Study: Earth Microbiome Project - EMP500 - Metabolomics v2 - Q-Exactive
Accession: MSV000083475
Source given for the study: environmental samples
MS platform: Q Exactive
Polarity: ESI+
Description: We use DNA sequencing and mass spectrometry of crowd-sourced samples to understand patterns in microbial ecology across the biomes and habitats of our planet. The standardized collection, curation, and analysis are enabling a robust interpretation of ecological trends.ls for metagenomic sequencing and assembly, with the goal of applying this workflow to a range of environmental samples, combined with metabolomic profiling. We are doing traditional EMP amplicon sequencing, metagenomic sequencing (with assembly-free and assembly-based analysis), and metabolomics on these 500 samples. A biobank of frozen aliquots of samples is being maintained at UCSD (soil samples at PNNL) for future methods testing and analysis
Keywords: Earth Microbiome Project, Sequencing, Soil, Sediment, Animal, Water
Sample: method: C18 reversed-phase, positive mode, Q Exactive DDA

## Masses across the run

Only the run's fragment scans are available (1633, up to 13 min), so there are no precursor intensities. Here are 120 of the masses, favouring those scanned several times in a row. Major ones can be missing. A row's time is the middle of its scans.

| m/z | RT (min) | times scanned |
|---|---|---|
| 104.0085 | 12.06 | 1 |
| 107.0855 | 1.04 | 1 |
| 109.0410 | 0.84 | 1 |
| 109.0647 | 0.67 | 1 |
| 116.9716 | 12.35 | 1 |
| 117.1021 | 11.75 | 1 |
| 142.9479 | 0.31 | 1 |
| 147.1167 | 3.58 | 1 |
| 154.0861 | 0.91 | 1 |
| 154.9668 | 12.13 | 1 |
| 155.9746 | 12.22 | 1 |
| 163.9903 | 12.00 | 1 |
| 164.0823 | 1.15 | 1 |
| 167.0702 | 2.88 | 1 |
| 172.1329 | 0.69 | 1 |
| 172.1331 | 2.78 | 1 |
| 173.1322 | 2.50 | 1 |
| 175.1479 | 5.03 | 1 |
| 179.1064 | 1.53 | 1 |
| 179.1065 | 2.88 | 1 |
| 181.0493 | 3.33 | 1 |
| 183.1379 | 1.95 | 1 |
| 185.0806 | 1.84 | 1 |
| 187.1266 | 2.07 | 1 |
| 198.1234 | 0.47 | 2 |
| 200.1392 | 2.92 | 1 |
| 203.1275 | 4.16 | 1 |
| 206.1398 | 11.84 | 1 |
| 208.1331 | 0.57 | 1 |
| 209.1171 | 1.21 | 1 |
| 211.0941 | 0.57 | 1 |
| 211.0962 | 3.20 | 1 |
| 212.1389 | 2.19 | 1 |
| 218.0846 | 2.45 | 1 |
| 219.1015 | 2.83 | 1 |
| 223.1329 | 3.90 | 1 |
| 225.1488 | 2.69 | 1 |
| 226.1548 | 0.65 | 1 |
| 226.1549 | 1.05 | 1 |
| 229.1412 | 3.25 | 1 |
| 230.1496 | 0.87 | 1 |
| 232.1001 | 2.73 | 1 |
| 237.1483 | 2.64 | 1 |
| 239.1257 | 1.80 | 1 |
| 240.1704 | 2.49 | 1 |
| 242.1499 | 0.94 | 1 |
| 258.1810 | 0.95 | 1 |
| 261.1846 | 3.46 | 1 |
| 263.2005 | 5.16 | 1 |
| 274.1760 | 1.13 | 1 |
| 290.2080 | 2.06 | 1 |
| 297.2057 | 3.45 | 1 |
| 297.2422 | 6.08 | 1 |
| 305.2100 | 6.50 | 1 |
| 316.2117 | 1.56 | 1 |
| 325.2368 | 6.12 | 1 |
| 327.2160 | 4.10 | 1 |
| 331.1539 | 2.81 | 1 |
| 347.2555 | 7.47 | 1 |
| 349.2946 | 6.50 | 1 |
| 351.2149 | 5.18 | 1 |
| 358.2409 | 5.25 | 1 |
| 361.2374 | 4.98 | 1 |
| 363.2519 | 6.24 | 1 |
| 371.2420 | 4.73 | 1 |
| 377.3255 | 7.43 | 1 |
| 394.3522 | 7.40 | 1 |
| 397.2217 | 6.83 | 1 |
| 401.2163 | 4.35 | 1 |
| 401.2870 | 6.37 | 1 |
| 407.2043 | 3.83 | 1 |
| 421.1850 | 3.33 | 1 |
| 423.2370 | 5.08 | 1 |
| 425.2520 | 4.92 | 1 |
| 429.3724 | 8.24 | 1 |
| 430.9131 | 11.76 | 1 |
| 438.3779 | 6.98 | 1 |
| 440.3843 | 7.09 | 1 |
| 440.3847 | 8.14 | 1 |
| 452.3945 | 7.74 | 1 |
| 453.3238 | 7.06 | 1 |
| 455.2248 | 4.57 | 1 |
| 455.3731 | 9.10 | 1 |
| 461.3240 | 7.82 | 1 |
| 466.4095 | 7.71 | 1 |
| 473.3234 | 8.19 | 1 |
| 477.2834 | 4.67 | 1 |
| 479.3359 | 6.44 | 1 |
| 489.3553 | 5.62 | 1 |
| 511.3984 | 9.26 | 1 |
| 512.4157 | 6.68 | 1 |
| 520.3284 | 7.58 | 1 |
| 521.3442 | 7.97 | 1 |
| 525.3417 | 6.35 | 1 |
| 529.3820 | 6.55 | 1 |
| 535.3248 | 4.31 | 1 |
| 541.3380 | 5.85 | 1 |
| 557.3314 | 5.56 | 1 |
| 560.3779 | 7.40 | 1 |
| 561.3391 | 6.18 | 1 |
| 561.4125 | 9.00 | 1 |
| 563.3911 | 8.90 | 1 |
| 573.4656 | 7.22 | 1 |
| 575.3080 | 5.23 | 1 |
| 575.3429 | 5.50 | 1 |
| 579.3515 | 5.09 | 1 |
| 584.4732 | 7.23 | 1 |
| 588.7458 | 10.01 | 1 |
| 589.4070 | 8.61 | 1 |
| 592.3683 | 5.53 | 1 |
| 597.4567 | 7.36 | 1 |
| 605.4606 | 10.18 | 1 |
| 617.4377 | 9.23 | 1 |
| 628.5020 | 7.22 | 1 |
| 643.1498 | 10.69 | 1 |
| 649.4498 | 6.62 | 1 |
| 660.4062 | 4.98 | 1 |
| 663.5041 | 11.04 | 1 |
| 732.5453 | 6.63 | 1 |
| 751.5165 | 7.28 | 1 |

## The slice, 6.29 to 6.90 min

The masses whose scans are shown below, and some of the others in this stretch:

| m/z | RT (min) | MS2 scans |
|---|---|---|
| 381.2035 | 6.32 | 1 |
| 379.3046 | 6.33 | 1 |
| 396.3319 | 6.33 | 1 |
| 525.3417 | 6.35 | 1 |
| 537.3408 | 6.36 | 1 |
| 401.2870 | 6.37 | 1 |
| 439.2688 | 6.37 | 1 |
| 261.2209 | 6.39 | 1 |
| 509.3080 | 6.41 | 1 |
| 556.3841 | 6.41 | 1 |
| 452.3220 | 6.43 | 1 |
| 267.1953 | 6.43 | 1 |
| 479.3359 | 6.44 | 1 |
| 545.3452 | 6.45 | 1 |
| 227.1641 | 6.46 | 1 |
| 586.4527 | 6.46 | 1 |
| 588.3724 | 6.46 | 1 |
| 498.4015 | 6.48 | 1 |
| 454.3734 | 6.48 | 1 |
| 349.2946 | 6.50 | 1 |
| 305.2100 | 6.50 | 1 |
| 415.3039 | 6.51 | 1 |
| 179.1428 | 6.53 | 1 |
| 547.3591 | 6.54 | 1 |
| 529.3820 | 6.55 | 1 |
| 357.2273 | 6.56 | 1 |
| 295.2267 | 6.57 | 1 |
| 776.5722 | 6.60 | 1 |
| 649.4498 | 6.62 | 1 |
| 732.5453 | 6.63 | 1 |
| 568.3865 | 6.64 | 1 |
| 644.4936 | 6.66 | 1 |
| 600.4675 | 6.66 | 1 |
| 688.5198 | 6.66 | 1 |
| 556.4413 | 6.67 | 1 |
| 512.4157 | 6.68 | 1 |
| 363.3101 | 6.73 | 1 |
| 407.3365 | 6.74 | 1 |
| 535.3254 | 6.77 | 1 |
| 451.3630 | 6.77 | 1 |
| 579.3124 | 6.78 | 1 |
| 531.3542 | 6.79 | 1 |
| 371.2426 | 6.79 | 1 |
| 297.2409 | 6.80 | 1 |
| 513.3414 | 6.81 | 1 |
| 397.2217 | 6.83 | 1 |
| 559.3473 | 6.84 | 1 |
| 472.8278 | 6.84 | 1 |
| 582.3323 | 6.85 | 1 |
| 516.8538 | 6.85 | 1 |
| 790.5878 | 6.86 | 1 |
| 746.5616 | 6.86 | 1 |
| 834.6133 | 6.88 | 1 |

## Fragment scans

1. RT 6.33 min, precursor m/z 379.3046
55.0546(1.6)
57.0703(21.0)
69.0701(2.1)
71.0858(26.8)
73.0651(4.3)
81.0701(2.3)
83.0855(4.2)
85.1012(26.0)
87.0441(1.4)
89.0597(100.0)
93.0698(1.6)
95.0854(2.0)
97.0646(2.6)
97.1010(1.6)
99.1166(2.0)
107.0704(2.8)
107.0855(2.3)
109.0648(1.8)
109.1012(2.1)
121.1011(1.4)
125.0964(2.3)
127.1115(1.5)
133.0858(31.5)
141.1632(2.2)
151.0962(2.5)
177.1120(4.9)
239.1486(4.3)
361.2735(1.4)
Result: The ion is C20H43O6+. Confidence 1.00.
Peak assignments:
- 239.1486 C10H23O6+
- 177.1120 C8H17O4+
- 133.0858 C6H13O3+
- 89.0597 C4H9O2+
- 85.1012 C6H13+
- 83.0855 C6H11+
- 73.0651 C4H9O+
- 71.0858 C5H11+
- 57.0703 C4H9+

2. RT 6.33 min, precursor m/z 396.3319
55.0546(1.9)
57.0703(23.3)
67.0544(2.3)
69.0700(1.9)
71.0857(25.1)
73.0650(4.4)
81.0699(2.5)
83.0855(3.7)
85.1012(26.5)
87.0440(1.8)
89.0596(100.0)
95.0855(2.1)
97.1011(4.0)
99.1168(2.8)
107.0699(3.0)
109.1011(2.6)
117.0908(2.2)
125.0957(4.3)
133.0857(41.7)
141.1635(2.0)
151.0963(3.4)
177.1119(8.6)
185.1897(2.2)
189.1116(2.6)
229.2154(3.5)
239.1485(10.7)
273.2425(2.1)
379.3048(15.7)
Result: [M+NH4]+ of C20H42O6; a weak lead is 2-[2-[2-[2-(2-decoxyethoxy)ethoxy]ethoxy]ethoxy]ethanol, CCCCCCCCCCOCCOCCOCCOCCOCCO or something close to it. Confidence 0.52.
Peak assignments:
- 379.3048 C20H43O6+
- 239.1485 C10H23O6+
- 177.1119 C8H17O4+
- 133.0857 C6H13O3+
- 89.0596 C4H9O2+
- 85.1012 C6H13+
- 73.0650 C4H9O+
- 71.0857 C5H11+
- 57.0703 C4H9+

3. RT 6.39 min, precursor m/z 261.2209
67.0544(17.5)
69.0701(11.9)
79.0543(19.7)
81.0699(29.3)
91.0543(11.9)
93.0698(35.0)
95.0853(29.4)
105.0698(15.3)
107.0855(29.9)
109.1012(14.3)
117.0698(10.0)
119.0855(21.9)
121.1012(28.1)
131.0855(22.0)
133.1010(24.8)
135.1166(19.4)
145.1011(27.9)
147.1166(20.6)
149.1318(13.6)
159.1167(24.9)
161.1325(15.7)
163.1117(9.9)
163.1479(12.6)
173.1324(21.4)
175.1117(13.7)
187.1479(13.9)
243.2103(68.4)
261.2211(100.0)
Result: The ion is C18H29O+. Confidence 1.00.
Peak assignments:
- 261.2211 C18H29O+ precursor
- 243.2103 C18H27+
- 187.1479 C14H19+
- 175.1117 C12H15O+
- 173.1324 C13H17+
- 163.1479 C12H19+
- 163.1117 C11H15O+
- 161.1325 C12H17+
- 159.1167 C12H15+
- 149.1318 C11H17+
- 147.1166 C11H15+
- 145.1011 C11H13+
- 135.1166 C10H15+
- 133.1010 C10H13+
- 131.0855 C10H11+
- 121.1012 C9H13+
- 119.0855 C9H11+
- 117.0698 C9H9+
- 109.1012 C8H13+
- 107.0855 C8H11+
- 105.0698 C8H9+
- 95.0853 C7H11+
- 93.0698 C7H9+
- 91.0543 C7H7+
- 81.0699 C6H9+
- 79.0543 C6H7+
- 69.0701 C5H9+
- 67.0544 C5H7+

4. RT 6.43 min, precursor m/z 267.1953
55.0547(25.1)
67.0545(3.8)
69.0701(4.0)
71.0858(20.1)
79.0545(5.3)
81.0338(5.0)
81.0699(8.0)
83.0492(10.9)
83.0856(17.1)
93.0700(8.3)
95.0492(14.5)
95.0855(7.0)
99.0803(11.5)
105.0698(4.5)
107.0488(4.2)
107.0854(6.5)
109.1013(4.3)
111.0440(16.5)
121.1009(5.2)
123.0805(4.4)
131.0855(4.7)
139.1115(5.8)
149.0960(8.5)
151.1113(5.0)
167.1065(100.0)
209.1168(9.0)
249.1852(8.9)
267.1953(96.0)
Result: The ion is C16H27O3+. Confidence 1.00.
Peak assignments:
- 267.1953 C16H27O3+ precursor
- 249.1852 C16H25O2+
- 209.1168 C12H17O3+
- 167.1065 C10H15O2+
- 151.1113 C10H15O+
- 149.0960 C10H13O+
- 139.1115 C9H15O+
- 131.0855 C10H11+
- 123.0805 C8H11O+
- 121.1009 C9H13+
- 111.0440 C6H7O2+
- 109.1013 C8H13+
- 107.0854 C8H11+
- 107.0488 C7H7O+
- 105.0698 C8H9+
- 99.0803 C6H11O+
- 95.0855 C7H11+
- 95.0492 C6H7O+
- 93.0700 C7H9+
- 83.0856 C6H11+
- 83.0492 C5H7O+
- 81.0699 C6H9+
- 81.0338 C5H5O+
- 79.0545 C6H7+
- 71.0858 C5H11+
- 55.0547 C4H7+

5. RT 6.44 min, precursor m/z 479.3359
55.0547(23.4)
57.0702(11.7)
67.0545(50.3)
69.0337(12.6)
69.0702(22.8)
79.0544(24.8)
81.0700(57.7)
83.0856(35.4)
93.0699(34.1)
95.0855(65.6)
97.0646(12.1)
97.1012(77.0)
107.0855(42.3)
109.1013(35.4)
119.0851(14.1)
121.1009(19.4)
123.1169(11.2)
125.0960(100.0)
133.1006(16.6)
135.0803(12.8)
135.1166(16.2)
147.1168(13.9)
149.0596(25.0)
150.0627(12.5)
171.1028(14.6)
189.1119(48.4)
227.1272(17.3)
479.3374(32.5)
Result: The ion is C28H47O6+. Confidence 0.96.
Peak assignments:
- 479.3374 C28H47O6+ precursor
- 227.1272 C12H19O4+
- 189.1119 C9H17O4+
- 149.0596 C9H9O2+
- 147.1168 C11H15+
- 135.1166 C10H15+
- 135.0803 C9H11O+
- 133.1006 C10H13+
- 123.1169 C9H15+
- 121.1009 C9H13+
- 119.0851 C9H11+
- 109.1013 C8H13+
- 107.0855 C8H11+
- 97.1012 C7H13+
- 97.0646 C6H9O+
- 95.0855 C7H11+
- 93.0699 C7H9+
- 83.0856 C6H11+
- 81.0700 C6H9+
- 79.0544 C6H7+
- 69.0702 C5H9+
- 69.0337 C4H5O+
- 67.0545 C5H7+
- 57.0702 C4H9+
- 55.0547 C4H7+

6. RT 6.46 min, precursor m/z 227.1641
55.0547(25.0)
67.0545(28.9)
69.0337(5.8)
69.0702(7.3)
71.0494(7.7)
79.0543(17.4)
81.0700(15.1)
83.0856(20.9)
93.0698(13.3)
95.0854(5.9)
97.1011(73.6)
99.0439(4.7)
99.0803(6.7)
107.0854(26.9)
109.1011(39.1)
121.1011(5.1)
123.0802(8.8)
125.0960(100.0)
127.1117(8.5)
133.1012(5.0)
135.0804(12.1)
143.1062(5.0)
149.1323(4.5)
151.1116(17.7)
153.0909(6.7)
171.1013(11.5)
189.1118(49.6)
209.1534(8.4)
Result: The ion is C13H23O3+. Confidence 1.00.
Peak assignments:
- 209.1534 C13H21O2+
- 171.1013 C9H15O3+
- 153.0909 C9H13O2+
- 151.1116 C10H15O+
- 149.1323 C11H17+
- 143.1062 C8H15O2+
- 133.1012 C10H13+
- 127.1117 C8H15O+
- 123.0802 C8H11O+
- 121.1011 C9H13+
- 109.1011 C8H13+
- 107.0854 C8H11+
- 99.0803 C6H11O+
- 99.0439 C5H7O2+
- 97.1011 C7H13+
- 95.0854 C7H11+
- 93.0698 C7H9+
- 83.0856 C6H11+
- 81.0700 C6H9+
- 79.0543 C6H7+
- 71.0494 C4H7O+
- 69.0702 C5H9+
- 69.0337 C4H5O+
- 67.0545 C5H7+
- 55.0547 C4H7+

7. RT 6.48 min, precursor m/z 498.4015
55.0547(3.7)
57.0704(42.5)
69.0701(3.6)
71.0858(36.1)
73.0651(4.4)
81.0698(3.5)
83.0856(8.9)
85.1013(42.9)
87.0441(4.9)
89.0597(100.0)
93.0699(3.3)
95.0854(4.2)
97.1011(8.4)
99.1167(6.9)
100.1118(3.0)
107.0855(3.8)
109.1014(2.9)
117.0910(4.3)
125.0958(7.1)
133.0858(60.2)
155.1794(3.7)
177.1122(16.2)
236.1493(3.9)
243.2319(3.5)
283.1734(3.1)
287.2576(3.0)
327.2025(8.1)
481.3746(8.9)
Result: C25H56NO8+; most likely C25H52O8 as [M+NH4]+. No structure assigned. Confidence 0.99.
Peak assignments:
- 177.1122 C8H17O4+
- 133.0858 C6H13O3+
- 117.0910 C6H13O2+
- 99.1167 C7H15+
- 97.1011 C7H13+
- 95.0854 C7H11+
- 89.0597 C4H9O2+
- 87.0441 C4H7O2+
- 85.1013 C6H13+
- 83.0856 C6H11+
- 73.0651 C4H9O+
- 71.0858 C5H11+
- 57.0704 C4H9+
Chance of each structure for C25H52O8 [M+NH4]+:
- CCCCCCCCCCCOCCOCCOCCOCCOCCOCCOCCO 0.47
- not listed 0.53

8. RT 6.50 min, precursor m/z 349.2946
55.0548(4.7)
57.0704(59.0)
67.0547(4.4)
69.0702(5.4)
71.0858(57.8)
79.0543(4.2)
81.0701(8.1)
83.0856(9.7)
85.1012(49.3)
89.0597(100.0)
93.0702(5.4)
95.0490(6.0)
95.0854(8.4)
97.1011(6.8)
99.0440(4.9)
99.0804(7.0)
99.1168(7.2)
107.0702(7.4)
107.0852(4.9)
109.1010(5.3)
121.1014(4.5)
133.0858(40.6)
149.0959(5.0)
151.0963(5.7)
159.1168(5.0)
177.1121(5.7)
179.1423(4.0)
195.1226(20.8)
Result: C19H41O5+; most likely C19H40O5 as [M+H]+. No structure assigned. Confidence 0.98.
Peak assignments:
- 195.1226 C8H19O5+
- 179.1423 C12H19O+
- 159.1168 C12H15+
- 151.0963 C6H15O4+
- 149.0959 C10H13O+
- 121.1014 C9H13+
- 109.1010 C8H13+
- 107.0852 C8H11+
- 107.0702 C4H11O3+
- 99.1168 C7H15+
- 99.0804 C6H11O+
- 99.0440 C5H7O2+
- 97.1011 C7H13+
- 95.0854 C7H11+
- 95.0490 C6H7O+
- 93.0702 C7H9+
- 85.1012 C6H13+
- 83.0856 C6H11+
- 81.0701 C6H9+
- 79.0543 C6H7+
- 71.0858 C5H11+
- 69.0702 C5H9+
- 67.0547 C5H7+
- 57.0704 C4H9+
- 55.0548 C4H7+
Chance of each structure for C19H40O5 [M+H]+:
- 2-[2-[2-(2-undecoxyethoxy)ethoxy]ethoxy]ethanol, CCCCCCCCCCCOCCOCCOCCOCCO 0.43
- not listed 0.57

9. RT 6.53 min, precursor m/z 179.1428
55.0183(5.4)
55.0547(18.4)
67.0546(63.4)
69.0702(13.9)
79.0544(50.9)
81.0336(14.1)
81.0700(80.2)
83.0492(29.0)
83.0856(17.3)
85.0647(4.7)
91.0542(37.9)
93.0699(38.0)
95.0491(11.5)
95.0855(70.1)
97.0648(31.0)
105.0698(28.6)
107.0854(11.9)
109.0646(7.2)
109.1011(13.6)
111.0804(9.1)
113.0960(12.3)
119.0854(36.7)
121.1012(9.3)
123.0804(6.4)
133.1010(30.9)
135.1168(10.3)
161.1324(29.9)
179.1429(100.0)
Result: The ion is C12H19O+. Confidence 1.00.
Peak assignments:
- 179.1429 C12H19O+ precursor
- 161.1324 C12H17+
- 135.1168 C10H15+
- 133.1010 C10H13+
- 123.0804 C8H11O+
- 121.1012 C9H13+
- 119.0854 C9H11+
- 113.0960 C7H13O+
- 111.0804 C7H11O+
- 109.1011 C8H13+
- 109.0646 C7H9O+
- 107.0854 C8H11+
- 105.0698 C8H9+
- 97.0648 C6H9O+
- 95.0855 C7H11+
- 95.0491 C6H7O+
- 93.0699 C7H9+
- 91.0542 C7H7+
- 85.0647 C5H9O+
- 83.0856 C6H11+
- 83.0492 C5H7O+
- 81.0700 C6H9+
- 81.0336 C5H5O+
- 79.0544 C6H7+
- 69.0702 C5H9+
- 67.0546 C5H7+
- 55.0547 C4H7+
- 55.0183 C3H3O+

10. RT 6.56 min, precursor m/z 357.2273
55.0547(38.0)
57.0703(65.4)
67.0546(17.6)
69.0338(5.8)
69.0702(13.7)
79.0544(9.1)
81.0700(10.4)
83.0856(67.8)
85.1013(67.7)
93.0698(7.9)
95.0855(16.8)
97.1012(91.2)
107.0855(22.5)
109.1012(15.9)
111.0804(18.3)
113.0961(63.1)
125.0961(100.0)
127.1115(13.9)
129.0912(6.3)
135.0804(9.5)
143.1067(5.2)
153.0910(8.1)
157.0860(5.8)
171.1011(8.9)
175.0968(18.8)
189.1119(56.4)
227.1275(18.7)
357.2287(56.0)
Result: The ion is C19H33O6+. Another ion of the same compound would help confirm this. Confidence 0.90.
Peak assignments:
- 357.2287 C19H33O6+ precursor
- 227.1275 C12H19O4+
- 189.1119 C9H17O4+
- 175.0968 C8H15O4+
- 171.1011 C9H15O3+
- 157.0860 C8H13O3+
- 153.0910 C9H13O2+
- 143.1067 C8H15O2+
- 135.0804 C9H11O+
- 129.0912 C7H13O2+
- 127.1115 C8H15O+
- 113.0961 C7H13O+
- 111.0804 C7H11O+
- 109.1012 C8H13+
- 107.0855 C8H11+
- 97.1012 C7H13+
- 95.0855 C7H11+
- 93.0698 C7H9+
- 85.1013 C6H13+
- 83.0856 C6H11+
- 81.0700 C6H9+
- 79.0544 C6H7+
- 69.0702 C5H9+
- 69.0338 C4H5O+
- 67.0546 C5H7+
- 57.0703 C4H9+
- 55.0547 C4H7+

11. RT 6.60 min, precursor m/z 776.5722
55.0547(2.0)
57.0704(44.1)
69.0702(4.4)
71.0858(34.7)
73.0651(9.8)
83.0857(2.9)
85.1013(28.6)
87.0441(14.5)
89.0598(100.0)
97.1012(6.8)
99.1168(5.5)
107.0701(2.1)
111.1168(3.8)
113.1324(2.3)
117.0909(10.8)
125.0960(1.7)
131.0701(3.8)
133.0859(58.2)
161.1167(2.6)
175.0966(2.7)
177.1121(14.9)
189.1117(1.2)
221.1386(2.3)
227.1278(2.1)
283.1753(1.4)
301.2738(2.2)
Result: C38H82NO14+; most likely C38H78O14 as [M+NH4]+. No structure assigned. Confidence 0.93. Class: Organooxygen compounds.
Peak assignments:
- 177.1121 C8H17O4+
- 133.0859 C6H13O3+
- 117.0909 C6H13O2+
- 99.1168 C7H15+
- 97.1012 C7H13+
- 89.0598 C4H9O2+
- 87.0441 C4H7O2+
- 85.1013 C6H13+
- 73.0651 C4H9O+
- 71.0858 C5H11+
- 69.0702 C5H9+
- 57.0704 C4H9+
Chance of each structure for C38H78O14 [M+NH4]+:
- CCCCCCCCCCCCOCCOCCOCCOCCOCCOCCOCCOCCOCCOCCOCCOCCOCCO 0.47
- not listed 0.53

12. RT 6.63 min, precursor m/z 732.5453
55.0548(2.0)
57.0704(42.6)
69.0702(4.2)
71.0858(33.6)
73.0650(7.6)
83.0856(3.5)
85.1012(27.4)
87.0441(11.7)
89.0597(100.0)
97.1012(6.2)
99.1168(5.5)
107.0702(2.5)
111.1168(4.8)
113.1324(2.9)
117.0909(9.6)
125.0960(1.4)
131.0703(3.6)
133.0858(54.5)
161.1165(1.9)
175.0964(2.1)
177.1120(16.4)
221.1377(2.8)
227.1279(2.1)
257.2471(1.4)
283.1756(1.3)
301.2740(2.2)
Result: C36H78NO13+; most likely C36H74O13 as [M+NH4]+. No structure assigned. Confidence 0.91.
Peak assignments:
- 177.1120 C8H17O4+
- 133.0858 C6H13O3+
- 117.0909 C6H13O2+
- 111.1168 C8H15+
- 99.1168 C7H15+
- 97.1012 C7H13+
- 89.0597 C4H9O2+
- 87.0441 C4H7O2+
- 85.1012 C6H13+
- 73.0650 C4H9O+
- 71.0858 C5H11+
- 69.0702 C5H9+
- 57.0704 C4H9+
Chance of each structure for C36H74O13 [M+NH4]+:
- CCCCCCCCCCCCOCCOCCOCCOCCOCCOCCOCCOCCOCCOCCOCCOCCO 0.46
- not listed 0.54

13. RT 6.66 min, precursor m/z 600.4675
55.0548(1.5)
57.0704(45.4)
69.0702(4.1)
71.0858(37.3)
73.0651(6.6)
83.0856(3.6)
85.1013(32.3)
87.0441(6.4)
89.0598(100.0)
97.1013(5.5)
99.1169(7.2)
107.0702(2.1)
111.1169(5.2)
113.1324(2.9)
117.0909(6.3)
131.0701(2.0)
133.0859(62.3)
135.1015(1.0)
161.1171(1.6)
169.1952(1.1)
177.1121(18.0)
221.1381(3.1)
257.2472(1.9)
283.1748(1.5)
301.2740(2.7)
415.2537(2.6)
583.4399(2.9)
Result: [M+NH4]+ of Polidocanol (C30H62O10); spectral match. C(COCCOCCCCCCCCCCCC)OCCOCCOCCOCCOCCOCCOCCO The spectrum does not place double bonds or branches.
Peak assignments:
- 583.4399 C30H63O10+
- 415.2537 C18H39O10+
- 301.2740 C18H37O3+
- 283.1748 C12H27O7+
- 257.2472 C16H33O2+
- 221.1381 C10H21O5+
- 177.1121 C8H17O4+
- 169.1952 C12H25+
- 161.1171 C8H17O3+
- 135.1015 C6H15O3+
- 133.0859 C6H13O3+
- 131.0701 C6H11O3+
- 117.0909 C6H13O2+
- 113.1324 C8H17+
- 111.1169 C8H15+
- 107.0702 C4H11O3+
- 99.1169 C7H15+
- 97.1013 C7H13+
- 89.0598 C4H9O2+
- 87.0441 C4H7O2+
- 85.1013 C6H13+
- 83.0856 C6H11+
- 73.0651 C4H9O+
- 71.0858 C5H11+
- 69.0702 C5H9+
- 57.0704 C4H9+
- 55.0548 C4H7+

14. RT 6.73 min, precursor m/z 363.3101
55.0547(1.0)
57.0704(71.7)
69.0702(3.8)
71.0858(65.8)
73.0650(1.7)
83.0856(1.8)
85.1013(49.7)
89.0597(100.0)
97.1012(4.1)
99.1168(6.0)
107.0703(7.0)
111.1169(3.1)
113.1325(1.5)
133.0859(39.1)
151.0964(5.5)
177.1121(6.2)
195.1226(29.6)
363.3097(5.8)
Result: [M+H]+ of 3,6,9,12-Tetraoxatetracosan-1-ol (C20H42O5); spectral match. CCCCCCCCCCCCOCCOCCOCCOCCO Chain, branch and double-bond positions are not determined.
Peak assignments:
- 363.3097 C20H43O5+ precursor
- 195.1226 C8H19O5+
- 151.0964 C6H15O4+
- 113.1325 C8H17+
- 111.1169 C8H15+
- 107.0703 C4H11O3+
- 99.1168 C7H15+
- 97.1012 C7H13+
- 85.1013 C6H13+
- 83.0856 C6H11+
- 73.0650 C4H9O+
- 71.0858 C5H11+
- 69.0702 C5H9+
- 57.0704 C4H9+
- 55.0547 C4H7+

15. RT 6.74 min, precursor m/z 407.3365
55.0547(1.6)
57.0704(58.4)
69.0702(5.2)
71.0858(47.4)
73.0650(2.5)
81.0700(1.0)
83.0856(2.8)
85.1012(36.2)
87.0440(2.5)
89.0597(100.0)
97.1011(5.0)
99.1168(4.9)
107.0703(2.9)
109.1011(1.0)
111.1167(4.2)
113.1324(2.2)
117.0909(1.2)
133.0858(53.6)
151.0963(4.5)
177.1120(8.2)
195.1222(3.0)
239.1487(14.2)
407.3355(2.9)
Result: [M+H]+ of Laureth-5 (C22H46O6); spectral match. CCCCCCCCCCCCOCCOCCOCCOCCOCCO Chain, branch and double-bond positions are not determined.
Peak assignments:
- 407.3355 C22H47O6+ precursor
- 239.1487 C10H23O6+
- 195.1222 C8H19O5+
- 151.0963 C6H15O4+
- 117.0909 C6H13O2+
- 113.1324 C8H17+
- 111.1167 C8H15+
- 99.1168 C7H15+
- 97.1011 C7H13+
- 87.0440 C4H7O2+
- 85.1012 C6H13+
- 83.0856 C6H11+
- 73.0650 C4H9O+
- 71.0858 C5H11+
- 69.0702 C5H9+
- 57.0704 C4H9+

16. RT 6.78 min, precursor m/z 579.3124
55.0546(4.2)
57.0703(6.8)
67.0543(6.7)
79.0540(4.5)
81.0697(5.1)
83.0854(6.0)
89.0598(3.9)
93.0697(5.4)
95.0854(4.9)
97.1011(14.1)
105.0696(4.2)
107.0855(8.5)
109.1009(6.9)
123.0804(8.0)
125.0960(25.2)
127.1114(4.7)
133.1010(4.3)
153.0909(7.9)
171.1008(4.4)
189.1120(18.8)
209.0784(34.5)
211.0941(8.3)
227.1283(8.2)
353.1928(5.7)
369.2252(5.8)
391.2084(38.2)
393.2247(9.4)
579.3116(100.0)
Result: Level 4: C23H47F3N4O7P+.
Peak assignments:
- 579.3116 C23H47F3N4O7P+ precursor
- 211.0941 C9H14F3O2+
- 209.0784 C9H12F3O2+
- 189.1120 C9H17O4+
- 153.0909 C9H13O2+
- 133.1010 C10H13+
- 127.1114 C8H15O+
- 123.0804 C8H11O+
- 109.1009 C8H13+
- 107.0855 C8H11+
- 105.0696 C8H9+
- 97.1011 C7H13+
- 95.0854 C7H11+
- 93.0697 C7H9+
- 89.0598 C4H9O2+
- 83.0854 C6H11+
- 81.0697 C6H9+
- 79.0540 C6H7+
- 67.0543 C5H7+
- 57.0703 C4H9+
- 55.0546 C4H7+

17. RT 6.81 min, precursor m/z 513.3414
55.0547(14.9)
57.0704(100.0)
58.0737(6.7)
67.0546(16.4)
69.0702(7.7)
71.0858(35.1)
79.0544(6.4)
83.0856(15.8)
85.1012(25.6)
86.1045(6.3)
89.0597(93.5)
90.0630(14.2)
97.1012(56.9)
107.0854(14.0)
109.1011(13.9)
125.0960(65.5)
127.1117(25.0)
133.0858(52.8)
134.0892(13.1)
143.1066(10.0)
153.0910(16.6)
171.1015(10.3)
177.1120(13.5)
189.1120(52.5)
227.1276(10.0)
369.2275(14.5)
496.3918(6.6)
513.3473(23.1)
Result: The ion is C28H49O8+. Another ion of the same compound would help confirm this. Confidence 0.92.
Peak assignments:
- 513.3473 C28H49O8+ precursor
- 369.2275 C20H33O6+
- 227.1276 C12H19O4+
- 189.1120 C9H17O4+
- 171.1015 C9H15O3+
- 153.0910 C9H13O2+
- 143.1066 C8H15O2+
- 127.1117 C8H15O+
- 109.1011 C8H13+
- 107.0854 C8H11+
- 97.1012 C7H13+
- 85.1012 C6H13+
- 83.0856 C6H11+
- 79.0544 C6H7+
- 71.0858 C5H11+
- 69.0702 C5H9+
- 67.0546 C5H7+
- 57.0704 C4H9+
- 55.0547 C4H7+

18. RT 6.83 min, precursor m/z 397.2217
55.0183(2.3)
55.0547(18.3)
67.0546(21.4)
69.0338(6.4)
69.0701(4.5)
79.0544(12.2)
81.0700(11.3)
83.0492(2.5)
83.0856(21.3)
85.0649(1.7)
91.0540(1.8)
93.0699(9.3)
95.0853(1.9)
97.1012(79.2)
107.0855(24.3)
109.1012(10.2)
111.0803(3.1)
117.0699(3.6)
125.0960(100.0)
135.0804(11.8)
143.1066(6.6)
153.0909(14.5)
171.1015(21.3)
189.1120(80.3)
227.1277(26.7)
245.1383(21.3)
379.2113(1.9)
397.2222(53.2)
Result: The ion is C21H33O7+. Another ion of the same compound would help confirm this. Confidence 0.91.
Peak assignments:
- 397.2222 C21H33O7+ precursor
- 245.1383 C12H21O5+
- 227.1277 C12H19O4+
- 189.1120 C9H17O4+
- 171.1015 C9H15O3+
- 153.0909 C9H13O2+
- 143.1066 C8H15O2+
- 135.0804 C9H11O+
- 109.1012 C8H13+
- 107.0855 C8H11+
- 97.1012 C7H13+
- 93.0699 C7H9+
- 83.0856 C6H11+
- 81.0700 C6H9+
- 79.0544 C6H7+
- 69.0701 C5H9+
- 69.0338 C4H5O+
- 67.0546 C5H7+
- 55.0547 C4H7+

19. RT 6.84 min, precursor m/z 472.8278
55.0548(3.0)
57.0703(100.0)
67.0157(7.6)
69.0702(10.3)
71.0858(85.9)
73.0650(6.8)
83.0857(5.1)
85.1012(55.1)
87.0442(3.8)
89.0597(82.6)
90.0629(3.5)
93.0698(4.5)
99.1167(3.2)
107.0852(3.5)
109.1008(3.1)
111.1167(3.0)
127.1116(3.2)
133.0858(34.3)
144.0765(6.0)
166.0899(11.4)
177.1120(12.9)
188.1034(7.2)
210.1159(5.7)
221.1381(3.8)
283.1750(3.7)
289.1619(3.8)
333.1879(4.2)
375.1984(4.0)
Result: Fragments with one fitting formula: 144.0765 C5H10N3O2+, 133.0858 C6H13O3+, 89.0597 C4H9O2+, 85.1012 C6H13+, 83.0857 C6H11+, 73.0650 C4H9O+, 71.0858 C5H11+, 69.0702 C5H9+. Commonly read as 133.0858 (polyethylene glycol unit), 89.0597 (polyethylene glycol unit), though other structures fit.

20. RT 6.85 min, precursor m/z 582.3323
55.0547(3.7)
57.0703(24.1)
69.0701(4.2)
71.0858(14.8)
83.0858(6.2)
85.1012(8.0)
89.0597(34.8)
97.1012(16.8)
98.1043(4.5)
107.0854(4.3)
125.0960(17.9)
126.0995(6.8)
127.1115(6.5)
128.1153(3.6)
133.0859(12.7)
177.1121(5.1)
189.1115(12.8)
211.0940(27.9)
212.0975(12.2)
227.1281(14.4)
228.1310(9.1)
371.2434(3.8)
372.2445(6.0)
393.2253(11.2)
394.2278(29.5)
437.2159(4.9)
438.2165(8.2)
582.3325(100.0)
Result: Best ion formula, uncertain: C29H50NaO10+.

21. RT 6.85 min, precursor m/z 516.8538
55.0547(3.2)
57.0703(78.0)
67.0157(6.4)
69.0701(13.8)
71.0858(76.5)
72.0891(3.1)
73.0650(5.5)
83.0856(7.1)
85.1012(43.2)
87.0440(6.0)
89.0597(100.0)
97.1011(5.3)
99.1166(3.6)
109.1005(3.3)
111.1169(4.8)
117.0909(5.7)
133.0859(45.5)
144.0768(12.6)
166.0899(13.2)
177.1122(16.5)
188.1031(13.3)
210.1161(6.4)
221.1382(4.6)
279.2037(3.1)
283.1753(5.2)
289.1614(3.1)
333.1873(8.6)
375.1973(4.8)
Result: Fragments with one fitting formula: 144.0768 C5H10N3O2+, 133.0859 C6H13O3+, 117.0909 C6H13O2+, 97.1011 C7H13+, 89.0597 C4H9O2+, 87.0440 C4H7O2+, 85.1012 C6H13+, 83.0856 C6H11+, 73.0650 C4H9O+, 71.0858 C5H11+, 69.0701 C5H9+. Commonly read as 133.0859 (polyethylene glycol unit), 89.0597 (polyethylene glycol unit), though other structures fit.

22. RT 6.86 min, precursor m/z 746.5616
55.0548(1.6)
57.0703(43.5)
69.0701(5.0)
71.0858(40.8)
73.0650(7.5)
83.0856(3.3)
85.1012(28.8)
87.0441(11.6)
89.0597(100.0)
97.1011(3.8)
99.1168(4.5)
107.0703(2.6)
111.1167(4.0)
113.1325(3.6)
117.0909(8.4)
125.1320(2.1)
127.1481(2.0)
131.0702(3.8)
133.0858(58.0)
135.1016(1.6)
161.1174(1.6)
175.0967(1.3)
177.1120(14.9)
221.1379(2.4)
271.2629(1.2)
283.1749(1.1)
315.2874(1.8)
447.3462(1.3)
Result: C37H80NO13+; most likely C37H76O13 as [M+NH4]+. No structure assigned. Confidence 0.98. Class: Organooxygen compounds.
Peak assignments:
- 177.1120 C8H17O4+
- 133.0858 C6H13O3+
- 117.0909 C6H13O2+
- 111.1167 C8H15+
- 99.1168 C7H15+
- 89.0597 C4H9O2+
- 87.0441 C4H7O2+
- 85.1012 C6H13+
- 73.0650 C4H9O+
- 71.0858 C5H11+
- 69.0701 C5H9+
- 57.0703 C4H9+

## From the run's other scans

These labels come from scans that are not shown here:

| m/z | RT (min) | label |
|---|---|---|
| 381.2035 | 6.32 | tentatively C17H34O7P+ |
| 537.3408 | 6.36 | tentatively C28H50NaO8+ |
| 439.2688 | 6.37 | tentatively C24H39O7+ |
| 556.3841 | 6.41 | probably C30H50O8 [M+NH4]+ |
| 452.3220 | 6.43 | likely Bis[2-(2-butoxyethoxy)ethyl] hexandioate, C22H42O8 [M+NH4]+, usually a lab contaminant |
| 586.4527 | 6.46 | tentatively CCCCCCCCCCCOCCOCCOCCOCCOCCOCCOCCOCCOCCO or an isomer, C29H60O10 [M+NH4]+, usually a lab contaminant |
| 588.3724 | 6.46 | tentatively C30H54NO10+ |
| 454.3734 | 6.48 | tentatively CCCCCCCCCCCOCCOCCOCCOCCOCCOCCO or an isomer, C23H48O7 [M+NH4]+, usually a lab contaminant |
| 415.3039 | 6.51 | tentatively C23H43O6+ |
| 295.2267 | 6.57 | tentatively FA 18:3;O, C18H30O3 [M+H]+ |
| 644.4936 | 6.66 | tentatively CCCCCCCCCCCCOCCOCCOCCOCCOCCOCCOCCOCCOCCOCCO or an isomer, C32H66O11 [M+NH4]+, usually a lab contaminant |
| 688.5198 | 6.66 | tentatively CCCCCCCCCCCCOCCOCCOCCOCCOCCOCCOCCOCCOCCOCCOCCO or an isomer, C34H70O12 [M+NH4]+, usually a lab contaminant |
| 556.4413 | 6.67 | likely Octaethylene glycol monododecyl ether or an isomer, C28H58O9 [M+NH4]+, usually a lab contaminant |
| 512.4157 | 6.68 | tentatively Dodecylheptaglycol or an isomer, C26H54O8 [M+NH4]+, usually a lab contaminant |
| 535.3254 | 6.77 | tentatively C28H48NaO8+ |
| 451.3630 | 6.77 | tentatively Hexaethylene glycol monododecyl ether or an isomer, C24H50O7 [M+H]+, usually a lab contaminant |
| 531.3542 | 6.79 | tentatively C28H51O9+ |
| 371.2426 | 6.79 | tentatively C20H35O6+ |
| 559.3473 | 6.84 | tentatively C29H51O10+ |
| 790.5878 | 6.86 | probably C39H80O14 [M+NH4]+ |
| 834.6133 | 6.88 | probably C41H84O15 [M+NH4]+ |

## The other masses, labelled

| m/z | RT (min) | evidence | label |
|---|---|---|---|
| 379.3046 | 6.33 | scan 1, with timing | probably [M+H]+ of the molecule that gives 396.3319 (C20H42O6), usually a lab contaminant |
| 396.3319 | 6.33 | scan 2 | tentatively 2-[2-[2-[2-(2-decoxyethoxy)ethoxy]ethoxy]ethoxy]ethanol or an isomer, C20H42O6 [M+NH4]+, usually a lab contaminant |
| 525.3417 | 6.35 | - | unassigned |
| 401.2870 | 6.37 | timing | probably [M+Na]+ of the molecule that gives 396.3319 (C20H42O6), usually a lab contaminant |
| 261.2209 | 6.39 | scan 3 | C18H29O+ |
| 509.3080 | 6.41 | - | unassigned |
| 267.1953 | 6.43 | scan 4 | C16H27O3+ |
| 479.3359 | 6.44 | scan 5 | C28H47O6+ |
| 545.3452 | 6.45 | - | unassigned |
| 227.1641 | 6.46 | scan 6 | C13H23O3+ |
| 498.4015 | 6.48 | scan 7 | probably C25H52O8 [M+NH4]+ |
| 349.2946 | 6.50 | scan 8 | probably C19H40O5 [M+H]+ |
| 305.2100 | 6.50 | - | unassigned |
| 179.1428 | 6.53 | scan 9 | C12H19O+ |
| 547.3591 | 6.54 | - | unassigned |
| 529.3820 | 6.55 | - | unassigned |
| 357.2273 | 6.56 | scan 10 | probably C19H33O6+ |
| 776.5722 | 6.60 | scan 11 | probably C38H78O14 [M+NH4]+, in a PEG-type series, so probably a contaminant |
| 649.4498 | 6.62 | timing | probably [M+Na]+ of the molecule that gives 644.4936 (tentatively CCCCCCCCCCCCOCCOCCOCCOCCOCCOCCOCCOCCOCCOCCO or an isomer), usually a lab contaminant |
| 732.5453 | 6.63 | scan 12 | probably C36H74O13 [M+NH4]+, in a PEG-type series, so probably a contaminant |
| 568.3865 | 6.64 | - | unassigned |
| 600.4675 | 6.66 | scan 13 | putatively Polidocanol or an isomer, C30H62O10 [M+NH4]+, usually a lab contaminant |
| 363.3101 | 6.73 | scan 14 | putatively 3,6,9,12-Tetraoxatetracosan-1-ol or an isomer, C20H42O5 [M+H]+, usually a lab contaminant |
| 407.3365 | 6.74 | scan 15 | putatively Laureth-5 or an isomer, C22H46O6 [M+H]+, usually a lab contaminant |
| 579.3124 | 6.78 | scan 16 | C23H47F3N4O7P+ |
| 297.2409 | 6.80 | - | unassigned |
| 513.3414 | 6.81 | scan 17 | probably C28H49O8+ |
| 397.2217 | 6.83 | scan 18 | probably C21H33O7+ |
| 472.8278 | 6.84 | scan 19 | unassigned |
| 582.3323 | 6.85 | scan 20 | perhaps an isotope peak of C29H50NaO10+ |
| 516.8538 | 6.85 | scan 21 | unassigned |
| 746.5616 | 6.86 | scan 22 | probably C37H76O13 [M+NH4]+ |

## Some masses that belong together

- At 6.33 min, 3 masses probably come from one molecule, tentatively 2-[2-[2-[2-(2-decoxyethoxy)ethoxy]ethoxy]ethoxy]ethanol or an isomer (C20H42O6), usually a lab contaminant: 396.3319 [M+NH4]+, 379.3046 [M+H]+ and 401.2870 [M+Na]+.
- At 6.66 min, 2 masses probably come from one molecule, tentatively CCCCCCCCCCCCOCCOCCOCCOCCOCCOCCOCCOCCOCCOCCO or an isomer (C32H66O11), usually a lab contaminant: 644.4936 [M+NH4]+ and 649.4498 [M+Na]+.